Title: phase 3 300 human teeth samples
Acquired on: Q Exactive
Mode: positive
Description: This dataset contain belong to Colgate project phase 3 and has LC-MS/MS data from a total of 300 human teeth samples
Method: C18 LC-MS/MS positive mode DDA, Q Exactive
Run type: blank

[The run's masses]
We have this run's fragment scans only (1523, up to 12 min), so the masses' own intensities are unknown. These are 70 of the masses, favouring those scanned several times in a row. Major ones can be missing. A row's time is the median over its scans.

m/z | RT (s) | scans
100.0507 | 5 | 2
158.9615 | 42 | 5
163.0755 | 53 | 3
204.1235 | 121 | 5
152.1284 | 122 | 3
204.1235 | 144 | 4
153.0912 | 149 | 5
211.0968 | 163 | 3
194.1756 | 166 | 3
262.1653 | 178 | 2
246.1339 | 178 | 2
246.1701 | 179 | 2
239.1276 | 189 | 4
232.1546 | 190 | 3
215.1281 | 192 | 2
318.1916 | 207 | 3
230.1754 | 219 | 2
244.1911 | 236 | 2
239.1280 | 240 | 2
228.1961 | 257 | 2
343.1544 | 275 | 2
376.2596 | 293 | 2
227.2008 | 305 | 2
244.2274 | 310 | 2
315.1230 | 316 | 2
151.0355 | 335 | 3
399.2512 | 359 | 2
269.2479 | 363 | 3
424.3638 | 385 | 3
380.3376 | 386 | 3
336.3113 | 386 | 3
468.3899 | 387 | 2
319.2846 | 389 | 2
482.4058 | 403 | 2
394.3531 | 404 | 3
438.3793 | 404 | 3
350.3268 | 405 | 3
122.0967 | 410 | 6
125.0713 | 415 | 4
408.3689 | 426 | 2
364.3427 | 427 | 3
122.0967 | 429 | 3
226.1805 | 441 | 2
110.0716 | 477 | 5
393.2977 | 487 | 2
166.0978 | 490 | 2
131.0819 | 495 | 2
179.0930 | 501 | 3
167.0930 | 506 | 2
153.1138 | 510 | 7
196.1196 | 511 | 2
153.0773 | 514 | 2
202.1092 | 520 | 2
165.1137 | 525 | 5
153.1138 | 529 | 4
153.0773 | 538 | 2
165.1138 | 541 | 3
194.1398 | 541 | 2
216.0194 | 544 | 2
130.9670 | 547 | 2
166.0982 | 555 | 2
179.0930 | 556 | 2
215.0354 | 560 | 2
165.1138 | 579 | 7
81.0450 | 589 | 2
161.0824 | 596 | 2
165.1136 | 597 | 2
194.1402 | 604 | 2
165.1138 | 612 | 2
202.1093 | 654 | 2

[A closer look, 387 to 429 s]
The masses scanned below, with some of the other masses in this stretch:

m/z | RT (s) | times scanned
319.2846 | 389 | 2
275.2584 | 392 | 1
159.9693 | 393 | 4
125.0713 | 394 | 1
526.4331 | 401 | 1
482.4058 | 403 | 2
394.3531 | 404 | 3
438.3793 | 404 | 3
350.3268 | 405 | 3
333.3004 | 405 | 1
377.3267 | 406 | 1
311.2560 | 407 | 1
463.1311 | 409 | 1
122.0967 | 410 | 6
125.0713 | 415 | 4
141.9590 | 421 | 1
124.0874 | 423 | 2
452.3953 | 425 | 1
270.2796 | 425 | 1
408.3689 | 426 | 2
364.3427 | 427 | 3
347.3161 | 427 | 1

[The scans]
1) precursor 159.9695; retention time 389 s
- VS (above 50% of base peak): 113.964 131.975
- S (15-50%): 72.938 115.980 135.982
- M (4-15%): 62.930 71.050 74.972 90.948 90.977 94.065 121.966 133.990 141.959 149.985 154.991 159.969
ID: Likely inorganic or metal-containing ion. Estimated probability 0.80.

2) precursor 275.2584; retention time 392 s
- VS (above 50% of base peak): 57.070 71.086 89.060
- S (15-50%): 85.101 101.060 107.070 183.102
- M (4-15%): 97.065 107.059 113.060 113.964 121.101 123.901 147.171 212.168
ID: [M+H]+ of C16H34O3; a weak lead is 2-(2-dodecoxyethoxy)ethanol, CCCCCCCCCCCCOCCOCCO or something close to it. Estimated probability 0.65.
Assigned peaks: m/z 57.070 C4H9+; m/z 71.086 C5H11+; m/z 85.101 C6H13+ loss of C10H22O3; m/z 97.065 C6H9O+; m/z 101.060 C5H9O2+; m/z 107.070 C4H11O3+ loss of C12H24; m/z 121.101 C9H13+

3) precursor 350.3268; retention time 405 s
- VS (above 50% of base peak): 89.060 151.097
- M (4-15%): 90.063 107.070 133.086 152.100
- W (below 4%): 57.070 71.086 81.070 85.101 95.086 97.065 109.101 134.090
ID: [M+NH4]+ of C19H40O4; a weak lead is 2-[2-(2-tridecoxyethoxy)ethoxy]ethanol, CCCCCCCCCCCCCOCCOCCOCCO or something close to it. Estimated probability 0.50.
Assigned peaks: m/z 107.070 C4H11O3+; m/z 151.097 C6H15O4+ loss of C13H29N

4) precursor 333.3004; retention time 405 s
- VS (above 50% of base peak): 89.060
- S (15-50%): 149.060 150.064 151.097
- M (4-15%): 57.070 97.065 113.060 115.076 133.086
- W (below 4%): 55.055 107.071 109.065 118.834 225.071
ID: Comes out with scan 3, and the two masses fit one molecule, C19H40O4, as [M+NH4]+ there and [M+H]+ here. [M+H]+ of C19H40O4; a weak lead is 2-[2-(2-tridecoxyethoxy)ethoxy]ethanol, CCCCCCCCCCCCCOCCOCCOCCO or something close to it. Estimated probability 0.67.
Assigned peaks: m/z 57.070 C4H9+; m/z 97.065 C6H9O+; m/z 113.060 C6H9O2+; m/z 115.076 C6H11O2+; m/z 151.097 C6H15O4+ loss of C13H26

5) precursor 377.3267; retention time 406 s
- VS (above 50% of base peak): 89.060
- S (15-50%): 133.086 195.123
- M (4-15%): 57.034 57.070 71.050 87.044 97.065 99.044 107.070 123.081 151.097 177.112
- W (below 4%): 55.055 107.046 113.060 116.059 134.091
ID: [M+H]+ of C21H44O5; a weak lead is 2-[2-[2-(2-tridecoxyethoxy)ethoxy]ethoxy]ethanol, CCCCCCCCCCCCCOCCOCCOCCOCCO or something close to it. Estimated probability 0.51.
Ranked candidates for C21H44O5 [M+H]+: 2-[2-[2-(2-tridecoxyethoxy)ethoxy]ethoxy]ethanol, CCCCCCCCCCCCCOCCOCCOCCOCCO, p=42%; something else, p=58%
Assigned peaks: m/z 57.034 C3H5O+; m/z 57.070 C4H9+; m/z 71.050 C4H7O+; m/z 87.044 C4H7O2+; m/z 97.065 C6H9O+; m/z 99.044 C5H7O2+; m/z 107.070 C4H11O3+; m/z 123.081 C8H11O+; m/z 151.097 C6H15O4+; m/z 195.123 C8H19O5+ loss of C13H26

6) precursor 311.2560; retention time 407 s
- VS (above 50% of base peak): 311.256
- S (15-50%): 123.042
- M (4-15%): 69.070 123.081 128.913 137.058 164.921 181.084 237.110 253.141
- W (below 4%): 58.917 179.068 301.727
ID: The ion is C17H36NaO3+. This ion alone may not settle the call.

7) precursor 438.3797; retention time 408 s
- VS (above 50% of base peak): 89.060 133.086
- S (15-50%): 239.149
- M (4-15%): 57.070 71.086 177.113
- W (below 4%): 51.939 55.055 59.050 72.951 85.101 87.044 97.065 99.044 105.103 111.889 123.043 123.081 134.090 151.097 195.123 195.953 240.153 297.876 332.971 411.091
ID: Ion C23H52NO6+, likely [M+NH4]+ of C23H48O6; structure open. Estimated probability 0.88. Class: Organooxygen compounds.
Ranked candidates for C23H48O6 [M+NH4]+: 2-[2-[2-[2-(2-tridecoxyethoxy)ethoxy]ethoxy]ethoxy]ethanol, CCCCCCCCCCCCCOCCOCCOCCOCCOCCO, p=13%; CCCCCCCCCCCC(C)OCCOCCOCCOCCOCCO (in silico), p=8%; CCCCCCCC(CCCCC)OCCOCCOCCOCCOCCO, p=3%; something else, p=76%
Assigned peaks: m/z 57.070 C4H9+; m/z 71.086 C5H11+; m/z 239.149 C10H23O6+ loss of C13H29N

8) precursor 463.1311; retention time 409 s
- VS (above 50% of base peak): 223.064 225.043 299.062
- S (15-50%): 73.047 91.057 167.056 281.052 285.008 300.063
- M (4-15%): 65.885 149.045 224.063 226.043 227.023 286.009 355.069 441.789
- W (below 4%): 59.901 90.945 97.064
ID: By mass alone: 149.045 C5H9O5+. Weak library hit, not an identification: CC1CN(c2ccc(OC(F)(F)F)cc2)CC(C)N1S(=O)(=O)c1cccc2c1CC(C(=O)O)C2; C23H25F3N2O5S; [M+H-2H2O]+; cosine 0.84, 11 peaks.

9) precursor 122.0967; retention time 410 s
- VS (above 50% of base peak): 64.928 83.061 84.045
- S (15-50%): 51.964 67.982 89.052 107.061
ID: Best ion formula, uncertain: C8H12N+. Some main peaks are unassigned, so the spectrum may be mixed.

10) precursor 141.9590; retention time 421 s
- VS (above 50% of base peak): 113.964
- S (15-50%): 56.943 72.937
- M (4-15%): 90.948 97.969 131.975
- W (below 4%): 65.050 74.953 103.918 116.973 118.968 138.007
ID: Likely inorganic or metal-containing ion. Estimated probability 0.80.

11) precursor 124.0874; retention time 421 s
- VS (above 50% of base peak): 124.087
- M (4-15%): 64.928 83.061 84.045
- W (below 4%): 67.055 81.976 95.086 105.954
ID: The ion is C6H10N3+.

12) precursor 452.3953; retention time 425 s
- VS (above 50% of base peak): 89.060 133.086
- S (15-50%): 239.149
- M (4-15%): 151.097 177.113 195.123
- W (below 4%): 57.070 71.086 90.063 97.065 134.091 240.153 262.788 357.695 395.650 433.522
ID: [M+NH4]+ of C24H50O6; probably CCCCCCCCCCCCCCOCCOCCOCCOCCOCCO or a near isomer. Estimated probability 0.74.
Assigned peaks: m/z 151.097 C6H15O4+; m/z 195.123 C8H19O5+; m/z 239.149 C10H23O6+

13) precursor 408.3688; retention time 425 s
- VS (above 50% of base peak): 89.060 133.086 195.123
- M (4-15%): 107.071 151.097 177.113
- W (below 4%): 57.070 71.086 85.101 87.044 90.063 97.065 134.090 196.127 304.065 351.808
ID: [M+NH4]+ of C22H46O5; a weak lead is 2-[2-[2-(2-tetradecoxyethoxy)ethoxy]ethoxy]ethanol, CCCCCCCCCCCCCCOCCOCCOCCOCCO or something close to it. Estimated probability 0.65.
Assigned peaks: m/z 107.071 C4H11O3+; m/z 151.097 C6H15O4+; m/z 195.123 C8H19O5+

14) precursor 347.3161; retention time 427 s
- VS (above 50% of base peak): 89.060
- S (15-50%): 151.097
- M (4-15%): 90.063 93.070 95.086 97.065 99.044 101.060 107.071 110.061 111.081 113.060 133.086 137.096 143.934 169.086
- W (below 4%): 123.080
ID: [M+H]+ of C20H42O4; a weak lead is 2-[2-(2-tetradecoxyethoxy)ethoxy]ethanol, CCCCCCCCCCCCCCOCCOCCOCCO or something close to it. Estimated probability 0.55. Class: Organooxygen compounds.
Assigned peaks: m/z 93.070 C7H9+; m/z 95.086 C7H11+; m/z 97.065 C6H9O+; m/z 99.044 C5H7O2+; m/z 101.060 C5H9O2+; m/z 107.071 C4H11O3+; m/z 111.081 C7H11O+; m/z 113.060 C6H9O2+; m/z 137.096 C9H13O+; m/z 151.097 C6H15O4+ loss of C14H28

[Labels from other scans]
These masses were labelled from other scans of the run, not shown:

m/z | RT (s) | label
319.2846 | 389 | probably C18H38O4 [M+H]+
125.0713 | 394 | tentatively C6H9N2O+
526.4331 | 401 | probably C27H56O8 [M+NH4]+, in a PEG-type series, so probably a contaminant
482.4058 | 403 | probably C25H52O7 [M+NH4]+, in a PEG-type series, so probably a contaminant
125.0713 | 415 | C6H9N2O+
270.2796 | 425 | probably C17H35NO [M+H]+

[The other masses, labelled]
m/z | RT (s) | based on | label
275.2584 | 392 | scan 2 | tentatively 2-(2-dodecoxyethoxy)ethanol or an isomer, C16H34O3 [M+H]+, usually a lab contaminant
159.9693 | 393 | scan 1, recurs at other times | probably an inorganic or metal-containing ion (perhaps background, or a peak's tail)
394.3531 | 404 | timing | probably [M+NH4]+ of the molecule that gives 377.3267 (C21H44O5), usually a lab contaminant
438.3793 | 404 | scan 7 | probably C23H48O6 [M+NH4]+, in a PEG-type series, so probably a contaminant
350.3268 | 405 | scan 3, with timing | probably [M+NH4]+ of the molecule that gives 333.3004 (tentatively 2-[2-(2-tridecoxyethoxy)ethoxy]ethanol or an isomer), usually a lab contaminant
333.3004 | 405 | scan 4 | tentatively 2-[2-(2-tridecoxyethoxy)ethoxy]ethanol or an isomer, C19H40O4 [M+H]+, usually a lab contaminant
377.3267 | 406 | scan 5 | tentatively 2-[2-[2-(2-tridecoxyethoxy)ethoxy]ethoxy]ethanol or an isomer, C21H44O5 [M+H]+, usually a lab contaminant
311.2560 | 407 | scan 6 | probably C17H36NaO3+
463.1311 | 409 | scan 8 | not assigned
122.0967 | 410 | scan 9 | tentatively C8H12N+ (the spectrum may be mixed)
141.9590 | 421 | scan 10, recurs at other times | probably an inorganic or metal-containing ion (perhaps background, or a peak's tail)
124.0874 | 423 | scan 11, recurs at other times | probably C6H10N3+ (perhaps background, or a peak's tail)
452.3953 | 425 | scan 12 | likely CCCCCCCCCCCCCCOCCOCCOCCOCCOCCO or an isomer, C24H50O6 [M+NH4]+, usually a lab contaminant
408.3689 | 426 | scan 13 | tentatively 2-[2-[2-(2-tetradecoxyethoxy)ethoxy]ethoxy]ethanol or an isomer, C22H46O5 [M+NH4]+, usually a lab contaminant
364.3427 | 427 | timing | probably [M+NH4]+ of the molecule that gives 347.3161 (tentatively 2-[2-(2-tetradecoxyethoxy)ethoxy]ethanol or an isomer), usually a lab contaminant
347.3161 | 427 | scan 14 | tentatively 2-[2-(2-tetradecoxyethoxy)ethoxy]ethanol or an isomer, C20H42O4 [M+H]+, usually a lab contaminant

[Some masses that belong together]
- At 405 s, 2 masses probably come from one molecule, tentatively 2-[2-(2-tridecoxyethoxy)ethoxy]ethanol or an isomer (C19H40O4), usually a lab contaminant: 333.3004 [M+H]+ and 350.3268 [M+NH4]+.
- At 406 s, 2 masses probably come from one molecule, tentatively 2-[2-[2-(2-tridecoxyethoxy)ethoxy]ethoxy]ethanol or an isomer (C21H44O5), usually a lab contaminant: 377.3267 [M+H]+ and 394.3531 [M+NH4]+.
- At 427 s, 2 masses probably come from one molecule, tentatively 2-[2-(2-tetradecoxyethoxy)ethoxy]ethanol or an isomer (C20H42O4), usually a lab contaminant: 347.3161 [M+H]+ and 364.3427 [M+NH4]+.